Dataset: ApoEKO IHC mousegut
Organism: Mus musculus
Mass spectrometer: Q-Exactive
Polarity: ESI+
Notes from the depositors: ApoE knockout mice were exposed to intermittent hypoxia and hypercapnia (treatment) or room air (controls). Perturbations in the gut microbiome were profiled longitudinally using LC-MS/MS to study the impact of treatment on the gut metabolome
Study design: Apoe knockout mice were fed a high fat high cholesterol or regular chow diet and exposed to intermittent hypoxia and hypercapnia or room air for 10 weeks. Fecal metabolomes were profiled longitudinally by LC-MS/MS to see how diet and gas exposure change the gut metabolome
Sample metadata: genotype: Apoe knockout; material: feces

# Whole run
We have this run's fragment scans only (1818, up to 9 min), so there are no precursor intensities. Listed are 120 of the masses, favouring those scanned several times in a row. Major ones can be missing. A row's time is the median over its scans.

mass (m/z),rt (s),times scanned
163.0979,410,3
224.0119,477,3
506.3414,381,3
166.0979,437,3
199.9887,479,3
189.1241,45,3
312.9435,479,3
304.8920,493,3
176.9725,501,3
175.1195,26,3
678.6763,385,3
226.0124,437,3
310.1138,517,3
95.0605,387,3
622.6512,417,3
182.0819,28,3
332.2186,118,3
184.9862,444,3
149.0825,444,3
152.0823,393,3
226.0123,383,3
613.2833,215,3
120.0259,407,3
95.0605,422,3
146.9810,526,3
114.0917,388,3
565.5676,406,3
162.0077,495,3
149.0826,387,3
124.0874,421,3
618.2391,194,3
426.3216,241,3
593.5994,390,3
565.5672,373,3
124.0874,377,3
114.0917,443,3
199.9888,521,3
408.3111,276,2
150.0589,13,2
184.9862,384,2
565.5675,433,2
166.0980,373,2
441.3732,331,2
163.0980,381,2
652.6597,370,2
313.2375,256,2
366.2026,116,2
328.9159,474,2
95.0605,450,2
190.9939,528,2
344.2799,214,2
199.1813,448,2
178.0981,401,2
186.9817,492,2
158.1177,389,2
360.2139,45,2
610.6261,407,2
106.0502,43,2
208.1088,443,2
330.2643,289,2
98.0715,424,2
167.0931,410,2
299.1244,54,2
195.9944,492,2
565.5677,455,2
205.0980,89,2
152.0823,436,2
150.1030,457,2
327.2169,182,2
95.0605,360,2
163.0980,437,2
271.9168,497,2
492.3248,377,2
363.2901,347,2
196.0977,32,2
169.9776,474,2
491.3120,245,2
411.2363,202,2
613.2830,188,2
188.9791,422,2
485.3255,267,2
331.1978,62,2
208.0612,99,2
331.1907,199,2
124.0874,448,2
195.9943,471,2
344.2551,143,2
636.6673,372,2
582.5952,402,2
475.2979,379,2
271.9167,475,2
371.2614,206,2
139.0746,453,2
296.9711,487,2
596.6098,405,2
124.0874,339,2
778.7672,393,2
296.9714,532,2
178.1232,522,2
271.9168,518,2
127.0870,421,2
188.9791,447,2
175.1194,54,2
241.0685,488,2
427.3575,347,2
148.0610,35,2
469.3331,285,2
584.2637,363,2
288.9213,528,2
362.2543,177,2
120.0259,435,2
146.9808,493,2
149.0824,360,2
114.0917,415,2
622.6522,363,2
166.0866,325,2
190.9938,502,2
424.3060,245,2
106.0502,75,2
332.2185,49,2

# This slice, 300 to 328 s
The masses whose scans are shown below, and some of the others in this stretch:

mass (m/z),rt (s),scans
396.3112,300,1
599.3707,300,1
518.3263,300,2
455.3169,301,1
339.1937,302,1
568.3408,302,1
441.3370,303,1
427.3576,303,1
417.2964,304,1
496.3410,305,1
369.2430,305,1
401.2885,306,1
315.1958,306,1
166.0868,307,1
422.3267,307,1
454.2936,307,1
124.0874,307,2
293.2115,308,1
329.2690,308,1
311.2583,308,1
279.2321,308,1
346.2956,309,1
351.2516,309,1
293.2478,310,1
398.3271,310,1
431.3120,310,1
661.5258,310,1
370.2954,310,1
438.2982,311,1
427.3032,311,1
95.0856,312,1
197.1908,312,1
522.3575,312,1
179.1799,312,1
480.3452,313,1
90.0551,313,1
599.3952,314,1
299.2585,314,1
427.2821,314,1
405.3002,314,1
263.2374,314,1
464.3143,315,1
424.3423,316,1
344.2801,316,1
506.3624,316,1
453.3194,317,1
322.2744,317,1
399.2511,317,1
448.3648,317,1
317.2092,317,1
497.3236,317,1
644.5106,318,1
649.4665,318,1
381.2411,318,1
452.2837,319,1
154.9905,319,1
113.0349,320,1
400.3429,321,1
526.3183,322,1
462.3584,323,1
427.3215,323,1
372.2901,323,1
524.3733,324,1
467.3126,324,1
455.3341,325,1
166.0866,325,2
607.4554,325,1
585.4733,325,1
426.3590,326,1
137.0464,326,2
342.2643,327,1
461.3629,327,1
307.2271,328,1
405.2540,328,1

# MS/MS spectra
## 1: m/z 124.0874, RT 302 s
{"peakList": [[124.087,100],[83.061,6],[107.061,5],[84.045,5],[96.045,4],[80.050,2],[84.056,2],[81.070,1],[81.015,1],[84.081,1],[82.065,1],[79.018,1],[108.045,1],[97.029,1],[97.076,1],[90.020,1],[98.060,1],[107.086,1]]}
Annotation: The ion is C6H10N3+. Likely class: Diazines.
Peak formulas, by exact mass:
80.050: C5H6N+
82.065: C5H8N+
83.061: C4H7N2+
84.056: C3H6N3+
84.081: C5H10N+
97.076: C5H9N2+
107.061: C6H7N2+
124.087: C6H10N3+ (precursor)

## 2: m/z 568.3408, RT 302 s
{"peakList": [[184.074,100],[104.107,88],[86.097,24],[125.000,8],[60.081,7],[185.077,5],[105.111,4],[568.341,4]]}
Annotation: LPC 22:6, C30H50NO7P, [M+H]+; lysophosphatidylcholine by its class-specific fragments.
Peak formulas, by exact mass:
60.081: C3H10N+
86.097: C5H12N+
104.107: C5H14NO+
125.000: C2H6O4P+
184.074: C5H15NO4P+
568.341: C30H51NO7P+ (precursor)

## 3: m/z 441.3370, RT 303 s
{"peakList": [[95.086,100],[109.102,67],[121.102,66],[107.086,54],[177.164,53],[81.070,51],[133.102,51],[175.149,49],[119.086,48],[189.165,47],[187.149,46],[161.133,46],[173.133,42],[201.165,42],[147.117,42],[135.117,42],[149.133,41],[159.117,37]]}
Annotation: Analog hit: Obeticholic acid | CCC1C(O)C2C3CCC(C(C)CCC(=O)O)C3(C)CCC2C2(C)CCC(O)CC12 | [M+H-2H2O]+ | delta +56.0262 | +C3H4O. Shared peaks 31, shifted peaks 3. That gives C29H45O3+. The scaffold is a hypothesis.
Peak formulas, by exact mass:
81.070: C6H9+
95.086: C7H11+
107.086: C8H11+
109.102: C8H13+
119.086: C9H11+
121.102: C9H13+
133.102: C10H13+
135.117: C10H15+
147.117: C11H15+
149.133: C11H17+
159.117: C12H15+
161.133: C12H17+
173.133: C13H17+
175.149: C13H19+
177.164: C13H21+
187.149: C14H19+
189.165: C14H21+
201.165: C15H21+

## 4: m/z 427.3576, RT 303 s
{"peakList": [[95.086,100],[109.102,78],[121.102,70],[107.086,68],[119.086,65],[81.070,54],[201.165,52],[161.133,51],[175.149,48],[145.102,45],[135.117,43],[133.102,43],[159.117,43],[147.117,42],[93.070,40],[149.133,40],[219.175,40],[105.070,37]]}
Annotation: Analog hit: a known compound | CC(=CCCC(C)C1CCC2(C)C3=CCC4C(C)(C)C(=O)CCC4(C)C3CCC12C)C(=O)O | [M+H]+ | delta -27.9949 | -CO. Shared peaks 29, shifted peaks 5. Likely C29H46O2, observed as [M+H]+. The formula is firmer than the structure.
Peak formulas, by exact mass:
81.070: C6H9+
93.070: C7H9+
95.086: C7H11+
105.070: C8H9+
107.086: C8H11+
109.102: C8H13+
119.086: C9H11+
121.102: C9H13+
133.102: C10H13+
135.117: C10H15+
145.102: C11H13+
147.117: C11H15+
149.133: C11H17+
159.117: C12H15+
161.133: C12H17+
175.149: C13H19+
201.165: C15H21+
219.175: C15H23O+

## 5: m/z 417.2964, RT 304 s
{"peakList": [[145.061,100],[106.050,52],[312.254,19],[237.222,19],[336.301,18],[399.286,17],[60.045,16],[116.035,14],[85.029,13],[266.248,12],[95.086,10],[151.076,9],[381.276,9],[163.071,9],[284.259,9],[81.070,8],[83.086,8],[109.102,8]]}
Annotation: C21H41N2O6+; most likely C21H40N2O6 as [M+H]+. No structure assigned. Likely class: Carboxylic acids and derivatives.
Peak formulas, by exact mass:
60.045: C2H6NO+
81.070: C6H9+
83.086: C6H11+
85.029: C4H5O2+
95.086: C7H11+
106.050: C3H8NO3+
109.102: C8H13+
116.035: C4H6NO3+
145.061: C5H9N2O3+
151.076: C9H11O2+
163.071: C5H11N2O4+
237.222: C16H29O+
266.248: C17H32NO+
284.259: C17H34NO2+
312.254: C18H34NO3+
381.276: C21H37N2O4+
399.286: C21H39N2O5+
Possible structures for C21H40N2O6 [M+H]+ (probability):
CCCCCCCCCCCCCC(O)CC(=O)NCC(=O)NC(CO)C(=O)O (in silico) (0.15)
CC(C)CCCCCCCCCCC(O)CC(=O)NCC(=O)NC(CO)C(=O)O (in silico) (0.06)
none of these (0.79)

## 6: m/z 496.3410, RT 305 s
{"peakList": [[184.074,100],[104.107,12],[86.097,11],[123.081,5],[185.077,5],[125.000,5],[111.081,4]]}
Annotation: lysophosphatidylcholine; LPC 16:0; C24H50NO7P; [M+H]+.
Peak formulas, by exact mass:
86.097: C5H12N+
104.107: C5H14NO+
123.081: C8H11O+
125.000: C2H6O4P+
184.074: C5H15NO4P+

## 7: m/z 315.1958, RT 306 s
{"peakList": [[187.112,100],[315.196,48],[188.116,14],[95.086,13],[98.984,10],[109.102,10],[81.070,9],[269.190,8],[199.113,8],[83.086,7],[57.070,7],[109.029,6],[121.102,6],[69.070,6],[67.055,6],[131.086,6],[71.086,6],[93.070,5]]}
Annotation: The ion is C20H27O3+. Likely class: Prenol lipids.
Peak formulas, by exact mass:
57.070: C4H9+
67.055: C5H7+
69.070: C5H9+
71.086: C5H11+
81.070: C6H9+
83.086: C6H11+
93.070: C7H9+
95.086: C7H11+
109.029: C6H5O2+
109.102: C8H13+
121.102: C9H13+
131.086: C10H11+
187.112: C13H15O+
199.113: C14H15O+
269.190: C19H25O+
315.196: C20H27O3+ (precursor)

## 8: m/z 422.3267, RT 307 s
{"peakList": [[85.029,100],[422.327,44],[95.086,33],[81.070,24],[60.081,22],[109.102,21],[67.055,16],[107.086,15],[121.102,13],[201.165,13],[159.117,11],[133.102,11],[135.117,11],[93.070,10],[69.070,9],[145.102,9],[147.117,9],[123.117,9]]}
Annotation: The ion is C25H44NO4+. Likely class: Fatty Acyls.
Peak formulas, by exact mass:
60.081: C3H10N+
67.055: C5H7+
69.070: C5H9+
81.070: C6H9+
85.029: C4H5O2+
93.070: C7H9+
95.086: C7H11+
107.086: C8H11+
109.102: C8H13+
121.102: C9H13+
123.117: C9H15+
133.102: C10H13+
135.117: C10H15+
145.102: C11H13+
147.117: C11H15+
159.117: C12H15+
201.165: C15H21+
422.327: C25H44NO4+ (precursor)

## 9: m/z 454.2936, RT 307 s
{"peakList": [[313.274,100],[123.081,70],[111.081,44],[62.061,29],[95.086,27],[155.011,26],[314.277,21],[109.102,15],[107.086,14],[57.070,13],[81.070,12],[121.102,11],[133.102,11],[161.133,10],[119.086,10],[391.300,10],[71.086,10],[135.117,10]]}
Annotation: Lipid: LPE 16:0 (C21H44NO7P, [M+H]+).
Peak formulas, by exact mass:
57.070: C4H9+
62.061: C2H8NO+
71.086: C5H11+
81.070: C6H9+
95.086: C7H11+
107.086: C8H11+
109.102: C8H13+
111.081: C7H11O+
119.086: C9H11+
121.102: C9H13+
123.081: C8H11O+
133.102: C10H13+
135.117: C10H15+
155.011: C3H8O5P+
161.133: C12H17+
313.274: C19H37O3+

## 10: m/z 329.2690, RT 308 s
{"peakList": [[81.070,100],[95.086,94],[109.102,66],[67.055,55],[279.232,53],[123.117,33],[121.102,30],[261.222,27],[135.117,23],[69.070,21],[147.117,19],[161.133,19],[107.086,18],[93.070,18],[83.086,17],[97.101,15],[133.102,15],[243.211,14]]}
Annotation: C19H37O4+; most likely C19H36O4 as [M+H]+. No structure assigned.
Peak formulas, by exact mass:
67.055: C5H7+
69.070: C5H9+
81.070: C6H9+
83.086: C6H11+
93.070: C7H9+
95.086: C7H11+
97.101: C7H13+
107.086: C8H11+
109.102: C8H13+
121.102: C9H13+
123.117: C9H15+
133.102: C10H13+
135.117: C10H15+
147.117: C11H15+
161.133: C12H17+
243.211: C18H27+
261.222: C18H29O+
279.232: C18H31O2+

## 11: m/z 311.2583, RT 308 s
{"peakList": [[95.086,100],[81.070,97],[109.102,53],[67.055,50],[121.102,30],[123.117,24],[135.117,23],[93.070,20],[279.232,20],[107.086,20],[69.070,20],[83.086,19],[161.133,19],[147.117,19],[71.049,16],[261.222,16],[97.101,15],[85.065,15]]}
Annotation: Elutes with scan 10, and the two masses fit one molecule, C19H36O4, as [M+H]+ there and [M+H-H2O]+ here. So this ion is probably C19H35O3+.
Peak formulas, by exact mass:
67.055: C5H7+
69.070: C5H9+
71.049: C4H7O+
81.070: C6H9+
83.086: C6H11+
85.065: C5H9O+
93.070: C7H9+
95.086: C7H11+
97.101: C7H13+
107.086: C8H11+
109.102: C8H13+
121.102: C9H13+
123.117: C9H15+
135.117: C10H15+
147.117: C11H15+
161.133: C12H17+
261.222: C18H29O+
279.232: C18H31O2+

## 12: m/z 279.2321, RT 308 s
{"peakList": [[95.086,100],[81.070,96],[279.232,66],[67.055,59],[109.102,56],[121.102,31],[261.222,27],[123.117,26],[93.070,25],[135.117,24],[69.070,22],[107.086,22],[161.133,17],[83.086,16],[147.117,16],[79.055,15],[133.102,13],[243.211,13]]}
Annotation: The ion is C18H31O2+. Likely class: Fatty Acyls.
Peak formulas, by exact mass:
67.055: C5H7+
69.070: C5H9+
79.055: C6H7+
81.070: C6H9+
83.086: C6H11+
93.070: C7H9+
95.086: C7H11+
107.086: C8H11+
109.102: C8H13+
121.102: C9H13+
123.117: C9H15+
133.102: C10H13+
135.117: C10H15+
147.117: C11H15+
161.133: C12H17+
243.211: C18H27+
261.222: C18H29O+
279.232: C18H31O2+ (precursor)

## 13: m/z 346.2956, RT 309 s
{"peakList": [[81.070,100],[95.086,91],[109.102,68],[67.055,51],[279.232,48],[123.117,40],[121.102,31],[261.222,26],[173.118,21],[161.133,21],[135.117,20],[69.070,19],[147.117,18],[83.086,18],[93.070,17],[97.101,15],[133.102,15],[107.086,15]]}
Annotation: Appears at about the same time as scan 10, and the two masses fit one molecule, C19H36O4, as [M+H]+ there and [M+NH4]+ here. That would make the ion C19H40NO4+.
Peak formulas, by exact mass:
67.055: C5H7+
69.070: C5H9+
81.070: C6H9+
83.086: C6H11+
93.070: C7H9+
95.086: C7H11+
97.101: C7H13+
107.086: C8H11+
109.102: C8H13+
121.102: C9H13+
123.117: C9H15+
133.102: C10H13+
135.117: C10H15+
147.117: C11H15+
161.133: C12H17+
173.118: C9H17O3+
261.222: C18H29O+
279.232: C18H31O2+

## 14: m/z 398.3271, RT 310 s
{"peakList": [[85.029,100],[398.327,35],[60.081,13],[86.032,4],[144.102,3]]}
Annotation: Fragments are those of a acylcarnitine. Mass fits CAR 16:1, C23H43NO4, as [M+H]+.
Peak formulas, by exact mass:
60.081: C3H10N+
85.029: C4H5O2+
398.327: C23H44NO4+ (precursor)

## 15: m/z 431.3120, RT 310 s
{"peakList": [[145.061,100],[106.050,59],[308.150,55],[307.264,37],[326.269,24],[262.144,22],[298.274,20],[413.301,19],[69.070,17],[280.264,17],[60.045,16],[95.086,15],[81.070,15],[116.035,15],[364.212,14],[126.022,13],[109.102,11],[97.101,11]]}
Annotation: C22H43N2O6+; most likely C22H42N2O6 as [M+H]+. No structure assigned. Likely class: Carboxylic acids and derivatives.
Peak formulas, by exact mass:
60.045: C2H6NO+
69.070: C5H9+
81.070: C6H9+
95.086: C7H11+
97.101: C7H13+
106.050: C3H8NO3+
109.102: C8H13+
116.035: C4H6NO3+
145.061: C5H9N2O3+
280.264: C18H34NO+
298.274: C18H36NO2+
307.264: C20H35O2+
326.269: C19H36NO3+
413.301: C22H41N2O5+
Possible structures for C22H42N2O6 [M+H]+ (probability):
N-3-hydroxy-13-methyl-hexadecanoyl glycyl-serine, CC(C)CCCCCCCCCCCC(O)CC(=O)NCC(=O)NC(CO)C(=O)O (0.23)
CCCCCCCCCCCCCCC(O)CC(=O)NCC(=O)NC(CO)C(=O)O (in silico) (0.06)
CCCC(C)CCCCCCCCCC(O)CC(=O)NCC(=O)NC(CO)C(=O)O (0.03)
none of these (0.68)

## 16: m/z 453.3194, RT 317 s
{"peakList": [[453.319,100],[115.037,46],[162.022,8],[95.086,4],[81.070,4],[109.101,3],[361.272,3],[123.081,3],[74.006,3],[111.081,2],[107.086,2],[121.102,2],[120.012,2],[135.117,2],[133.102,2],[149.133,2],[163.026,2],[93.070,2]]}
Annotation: Best ion formula, uncertain: C24H46NaO6+.
Peak formulas, by exact mass:
81.070: C6H9+
95.086: C7H11+
107.086: C8H11+
109.101: C8H13+
111.081: C7H11O+
115.037: C3H8NaO3+
121.102: C9H13+
123.081: C8H11O+
361.272: C21H38NaO3+
453.319: C24H46NaO6+ (precursor)

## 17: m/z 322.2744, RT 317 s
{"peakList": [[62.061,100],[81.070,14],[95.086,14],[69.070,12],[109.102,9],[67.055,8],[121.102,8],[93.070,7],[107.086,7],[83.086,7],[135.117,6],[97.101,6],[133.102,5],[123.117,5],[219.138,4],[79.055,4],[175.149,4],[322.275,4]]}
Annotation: Tentatively the lipid NAE 18:3 (C20H35NO2, [M+H]+).
Peak formulas, by exact mass:
62.061: C2H8NO+
67.055: C5H7+
69.070: C5H9+
79.055: C6H7+
81.070: C6H9+
83.086: C6H11+
93.070: C7H9+
95.086: C7H11+
97.101: C7H13+
107.086: C8H11+
109.102: C8H13+
121.102: C9H13+
123.117: C9H15+
133.102: C10H13+
135.117: C10H15+
322.275: C20H36NO2+ (precursor)

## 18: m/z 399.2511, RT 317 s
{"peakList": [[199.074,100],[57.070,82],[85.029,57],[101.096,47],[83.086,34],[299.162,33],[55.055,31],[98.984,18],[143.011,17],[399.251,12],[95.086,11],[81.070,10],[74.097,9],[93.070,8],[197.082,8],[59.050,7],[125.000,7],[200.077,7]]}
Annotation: Likely Tri(butoxyethyl)phosphate, CCCCOCCOP(=O)(OCCOCCCC)OCCOCCCC (C18H39O7P, [M+H]+).
Peak formulas, by exact mass:
55.055: C4H7+
57.070: C4H9+
59.050: C3H7O+
81.070: C6H9+
83.086: C6H11+
85.029: C4H5O2+
93.070: C7H9+
95.086: C7H11+
98.984: H4O4P+
101.096: C6H13O+
125.000: C2H6O4P+
143.011: C2H8O5P+
197.082: C10H13O4+
199.074: C6H16O5P+
299.162: C12H28O6P+
399.251: C18H40O7P+ (precursor)
Possible structures for C18H39O7P [M+H]+ (probability):
Tri(butoxyethyl)phosphate, CCCCOCCOP(=O)(OCCOCCCC)OCCOCCCC (0.83)
none of these (0.17)

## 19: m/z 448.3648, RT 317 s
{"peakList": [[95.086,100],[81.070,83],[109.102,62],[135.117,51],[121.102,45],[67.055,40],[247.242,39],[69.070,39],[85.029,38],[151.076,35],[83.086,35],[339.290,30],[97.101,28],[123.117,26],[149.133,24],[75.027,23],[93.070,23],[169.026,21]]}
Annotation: Best ion formula, uncertain: C24H50NO6+.
Peak formulas, by exact mass:
67.055: C5H7+
69.070: C5H9+
81.070: C6H9+
83.086: C6H11+
85.029: C4H5O2+
93.070: C7H9+
95.086: C7H11+
97.101: C7H13+
109.102: C8H13+
121.102: C9H13+
123.117: C9H15+
135.117: C10H15+
149.133: C11H17+
151.076: C9H11O2+
339.290: C21H39O3+

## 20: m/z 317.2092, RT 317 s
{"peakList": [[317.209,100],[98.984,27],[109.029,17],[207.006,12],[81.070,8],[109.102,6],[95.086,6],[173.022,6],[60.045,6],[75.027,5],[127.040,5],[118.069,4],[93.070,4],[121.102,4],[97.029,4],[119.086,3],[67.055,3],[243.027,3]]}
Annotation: C18H30NaO3+; most likely C18H30O3 as [M+Na]+. No structure assigned. A better scan would help confirm this.
Peak formulas, by exact mass:
67.055: C5H7+
81.070: C6H9+
93.070: C7H9+
95.086: C7H11+
97.029: C5H5O2+
109.029: C6H5O2+
109.102: C8H13+
119.086: C9H11+
121.102: C9H13+
127.040: C6H7O3+
317.209: C18H30NaO3+ (precursor)

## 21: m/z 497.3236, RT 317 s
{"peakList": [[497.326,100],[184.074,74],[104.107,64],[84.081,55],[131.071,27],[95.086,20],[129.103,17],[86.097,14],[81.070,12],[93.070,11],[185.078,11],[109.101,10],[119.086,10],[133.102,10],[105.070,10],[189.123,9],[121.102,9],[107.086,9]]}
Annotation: Small ions: 133.102 C10H13+, 131.071 C6H11O3+, 129.103 C6H13N2O+, 121.102 C9H13+, 119.086 C9H11+, 109.101 C8H13+, 107.086 C8H11+, 105.070 C8H9+, 104.107 C5H14NO+, 95.086 C7H11+, 93.070 C7H9+, 86.097 C5H12N+, 84.081 C5H10N+, 81.070 C6H9+. Often a marker: 104.107 (choline), 84.081 (lysine or pipecolate immonium); isomers are possible.

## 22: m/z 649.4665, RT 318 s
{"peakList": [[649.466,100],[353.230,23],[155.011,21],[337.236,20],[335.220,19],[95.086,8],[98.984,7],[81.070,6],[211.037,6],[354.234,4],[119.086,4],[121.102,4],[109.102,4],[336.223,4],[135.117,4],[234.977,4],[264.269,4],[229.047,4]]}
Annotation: Small ions: 135.117 C10H15+, 121.102 C9H13+, 119.086 C9H11+, 109.102 C8H13+, 95.086 C7H11+, 81.070 C6H9+.

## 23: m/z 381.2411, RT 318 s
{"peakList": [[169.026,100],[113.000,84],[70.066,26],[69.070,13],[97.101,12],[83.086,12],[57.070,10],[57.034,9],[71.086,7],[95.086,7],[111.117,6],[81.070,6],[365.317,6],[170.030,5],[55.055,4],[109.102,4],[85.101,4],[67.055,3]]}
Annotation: Small ions: 111.117 C8H15+, 97.101 C7H13+, 95.086 C7H11+, 83.086 C6H11+, 81.070 C6H9+, 71.086 C5H11+, 70.066 C4H8N+, 69.070 C5H9+, 57.070 C4H9+, 57.034 C3H5O+. Often a marker: 70.066 (proline immonium); isomers are possible.

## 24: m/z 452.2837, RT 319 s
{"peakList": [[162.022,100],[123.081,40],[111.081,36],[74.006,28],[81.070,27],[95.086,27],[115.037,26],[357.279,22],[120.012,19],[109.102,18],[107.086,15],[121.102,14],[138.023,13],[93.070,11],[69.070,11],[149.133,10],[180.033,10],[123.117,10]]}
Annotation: Best ion formula, uncertain: C25H42NO4S+. A better scan would help confirm this.
Peak formulas, by exact mass:
69.070: C5H9+
74.006: C2H4NS+
81.070: C6H9+
93.070: C7H9+
95.086: C7H11+
107.086: C8H11+
109.102: C8H13+
111.081: C7H11O+
120.012: C3H6NO2S+
121.102: C9H13+
123.081: C8H11O+
123.117: C9H15+
138.023: C3H8NO3S+
149.133: C11H17+
162.022: C5H8NO3S+
180.033: C5H10NO4S+
357.279: C24H37O2+
Possible structures for C25H41NO4S [M+H]+ (probability):
CC(=O)NC(CS(=O)CC=C(C)CCC=C(C)CCC=C(C)CCC=C(C)C)C(=O)O (0.33)
none of these (0.67)

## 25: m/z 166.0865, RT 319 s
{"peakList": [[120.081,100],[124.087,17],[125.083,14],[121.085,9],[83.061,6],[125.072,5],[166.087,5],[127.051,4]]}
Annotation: Likely Phenylalanine, NC(Cc1ccccc1)C(=O)O (C9H11NO2, [M+H]+). Likely class: Carboxylic acids and derivatives.
Peak formulas, by exact mass:
120.081: C8H10N+ phenylalanine immonium
166.087: C9H12NO2+ (precursor)
Possible structures for C9H11NO2 [M+H]+ (probability):
Phenylalanine, NC(Cc1ccccc1)C(=O)O (0.89)
none of these (0.11)

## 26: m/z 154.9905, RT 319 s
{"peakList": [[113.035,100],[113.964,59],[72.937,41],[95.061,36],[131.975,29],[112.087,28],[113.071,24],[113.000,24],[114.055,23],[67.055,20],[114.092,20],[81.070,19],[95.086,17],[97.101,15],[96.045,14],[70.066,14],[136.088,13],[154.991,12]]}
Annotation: Likely iron adduct ion: FeC4H7N2O+.

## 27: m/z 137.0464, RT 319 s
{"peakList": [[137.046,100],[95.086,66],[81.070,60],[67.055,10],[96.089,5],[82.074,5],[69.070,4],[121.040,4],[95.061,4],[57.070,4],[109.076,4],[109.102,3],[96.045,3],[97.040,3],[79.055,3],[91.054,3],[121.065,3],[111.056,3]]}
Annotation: Best ion formula, uncertain: C5H5N4O+. A better scan would help confirm this.

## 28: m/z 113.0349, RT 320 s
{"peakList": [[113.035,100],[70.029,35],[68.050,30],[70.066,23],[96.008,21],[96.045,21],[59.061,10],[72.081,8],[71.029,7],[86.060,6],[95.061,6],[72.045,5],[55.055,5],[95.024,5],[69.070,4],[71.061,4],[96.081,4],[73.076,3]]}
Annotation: Tentatively Uracil, O=c1cc[nH]c(=O)[nH]1 (C4H4N2O2, [M+H]+).

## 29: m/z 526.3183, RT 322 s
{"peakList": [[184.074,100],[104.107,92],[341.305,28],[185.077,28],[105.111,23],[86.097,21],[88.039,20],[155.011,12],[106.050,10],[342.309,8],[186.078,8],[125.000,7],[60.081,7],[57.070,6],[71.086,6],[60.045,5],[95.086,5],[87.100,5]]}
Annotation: Small ions: 106.050 C3H8NO3+, 104.107 C5H14NO+, 95.086 C7H11+, 88.039 C3H6NO2+, 86.097 C5H12N+, 71.086 C5H11+, 60.081 C3H10N+, 60.045 C2H6NO+, 57.070 C4H9+. Often a marker: 104.107 (choline); isomers are possible.

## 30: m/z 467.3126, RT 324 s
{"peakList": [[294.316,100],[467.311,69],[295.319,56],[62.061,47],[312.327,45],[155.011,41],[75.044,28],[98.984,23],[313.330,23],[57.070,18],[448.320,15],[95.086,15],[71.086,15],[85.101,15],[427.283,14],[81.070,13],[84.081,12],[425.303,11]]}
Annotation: Precursor loses C2H2O to 425.303. Small ions: 95.086 C7H11+, 85.101 C6H13+, 84.081 C5H10N+, 81.070 C6H9+, 75.044 C3H7O2+, 71.086 C5H11+, 62.061 C2H8NO+, 57.070 C4H9+.

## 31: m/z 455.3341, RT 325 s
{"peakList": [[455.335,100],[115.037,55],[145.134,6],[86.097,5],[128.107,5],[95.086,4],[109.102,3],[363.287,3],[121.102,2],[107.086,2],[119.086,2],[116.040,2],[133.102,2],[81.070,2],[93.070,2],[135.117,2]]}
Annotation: C24H48NaO6+; most likely C24H48O6 as [M+Na]+. No structure assigned.
Peak formulas, by exact mass:
95.086: C7H11+
109.102: C8H13+
115.037: C3H8NaO3+
121.102: C9H13+
363.287: C21H40NaO3+
455.335: C24H48NaO6+ (precursor)

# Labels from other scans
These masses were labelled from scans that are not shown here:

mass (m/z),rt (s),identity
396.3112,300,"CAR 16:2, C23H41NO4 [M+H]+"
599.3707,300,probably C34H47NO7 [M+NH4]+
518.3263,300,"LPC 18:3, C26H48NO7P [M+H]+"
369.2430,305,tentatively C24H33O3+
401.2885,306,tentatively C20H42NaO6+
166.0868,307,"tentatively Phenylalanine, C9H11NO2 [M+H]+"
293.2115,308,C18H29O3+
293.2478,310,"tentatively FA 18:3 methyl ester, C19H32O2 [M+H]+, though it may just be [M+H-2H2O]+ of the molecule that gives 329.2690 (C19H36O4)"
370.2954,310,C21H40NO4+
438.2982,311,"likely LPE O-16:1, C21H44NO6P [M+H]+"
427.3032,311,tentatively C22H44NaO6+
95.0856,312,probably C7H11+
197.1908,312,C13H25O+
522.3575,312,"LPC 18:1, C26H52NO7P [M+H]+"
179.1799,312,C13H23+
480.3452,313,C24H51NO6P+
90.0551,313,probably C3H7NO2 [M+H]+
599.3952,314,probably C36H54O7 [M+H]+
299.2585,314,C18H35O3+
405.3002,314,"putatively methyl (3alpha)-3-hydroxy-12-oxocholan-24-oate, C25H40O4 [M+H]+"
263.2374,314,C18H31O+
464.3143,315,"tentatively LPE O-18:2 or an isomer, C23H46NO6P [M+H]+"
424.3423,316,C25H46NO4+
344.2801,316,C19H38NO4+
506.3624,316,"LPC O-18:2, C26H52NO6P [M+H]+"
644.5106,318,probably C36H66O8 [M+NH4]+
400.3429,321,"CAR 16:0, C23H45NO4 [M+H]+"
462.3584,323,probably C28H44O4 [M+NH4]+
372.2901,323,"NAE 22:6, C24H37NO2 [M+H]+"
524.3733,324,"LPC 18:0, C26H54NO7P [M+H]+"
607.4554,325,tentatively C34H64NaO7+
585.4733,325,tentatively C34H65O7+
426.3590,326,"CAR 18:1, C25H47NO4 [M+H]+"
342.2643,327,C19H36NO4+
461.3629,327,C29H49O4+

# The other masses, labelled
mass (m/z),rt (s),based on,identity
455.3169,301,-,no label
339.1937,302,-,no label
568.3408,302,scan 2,"LPC 22:6, C30H50NO7P [M+H]+"
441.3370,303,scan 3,C29H45O3+
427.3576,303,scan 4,probably C29H46O2 [M+H]+
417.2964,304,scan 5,probably C21H40N2O6 [M+H]+
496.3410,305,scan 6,"LPC 16:0, C24H50NO7P [M+H]+"
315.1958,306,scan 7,C20H27O3+
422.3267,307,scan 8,C25H44NO4+
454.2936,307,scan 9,"LPE 16:0, C21H44NO7P [M+H]+"
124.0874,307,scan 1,C6H10N3+
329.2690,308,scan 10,probably C19H36O4 [M+H]+
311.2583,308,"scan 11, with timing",probably [M+H-H2O]+ of the molecule that gives 329.2690 (C19H36O4)
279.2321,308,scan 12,C18H31O2+
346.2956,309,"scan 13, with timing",probably [M+NH4]+ of the molecule that gives 329.2690 (C19H36O4)
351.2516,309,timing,probably [M+Na]+ of the molecule that gives 329.2690 (C19H36O4)
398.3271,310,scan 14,"CAR 16:1, C23H43NO4 [M+H]+"
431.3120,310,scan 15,probably C22H42N2O6 [M+H]+
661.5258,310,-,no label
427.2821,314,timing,probably [M+Na]+ of the molecule that gives 405.3002 (C25H40O4)
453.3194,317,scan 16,tentatively C24H46NaO6+
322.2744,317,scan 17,"tentatively NAE 18:3, C20H35NO2 [M+H]+"
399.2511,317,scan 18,"likely Tri(butoxyethyl)phosphate, C18H39O7P [M+H]+, usually a lab contaminant"
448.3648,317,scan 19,tentatively C24H50NO6+
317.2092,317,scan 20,probably C18H30O3 [M+Na]+
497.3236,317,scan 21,no label
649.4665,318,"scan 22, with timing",probably [M+Na]+ of the molecule that gives 644.5106 (C36H66O8)
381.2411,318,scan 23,no label
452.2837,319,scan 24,tentatively C25H42NO4S+
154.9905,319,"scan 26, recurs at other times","probably an iron adduct ion (perhaps background, or a peak's tail)"
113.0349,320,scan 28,"tentatively Uracil, C4H4N2O2 [M+H]+"
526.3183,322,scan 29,no label
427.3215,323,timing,probably [M+H-H2O]+ of the molecule that gives 462.3584 (C28H44O4)
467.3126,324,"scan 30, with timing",probably [M+Na]+ of the molecule that gives 462.3584 (C28H44O4)
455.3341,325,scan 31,probably C24H48O6 [M+Na]+
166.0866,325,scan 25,"likely Phenylalanine, C9H11NO2 [M+H]+"
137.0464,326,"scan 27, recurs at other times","tentatively C5H5N4O+ (perhaps background, or a peak's tail)"
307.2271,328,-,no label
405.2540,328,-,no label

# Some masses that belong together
- At 308 s, 4 masses probably come from one molecule, C19H36O4: 329.2690 [M+H]+, 351.2516 [M+Na]+, 346.2956 [M+NH4]+ and 311.2583 [M+H-H2O]+.
- At 314 s, 2 masses probably come from one molecule, putatively methyl (3alpha)-3-hydroxy-12-oxocholan-24-oate (C25H40O4): 405.3002 [M+H]+ and 427.2821 [M+Na]+.
- At 318 s, 2 masses probably come from one molecule, C36H66O8: 644.5106 [M+NH4]+ and 649.4665 [M+Na]+.
- At 323 s, 3 masses probably come from one molecule, C28H44O4: 462.3584 [M+NH4]+, 467.3126 [M+Na]+ and 427.3215 [M+H-H2O]+.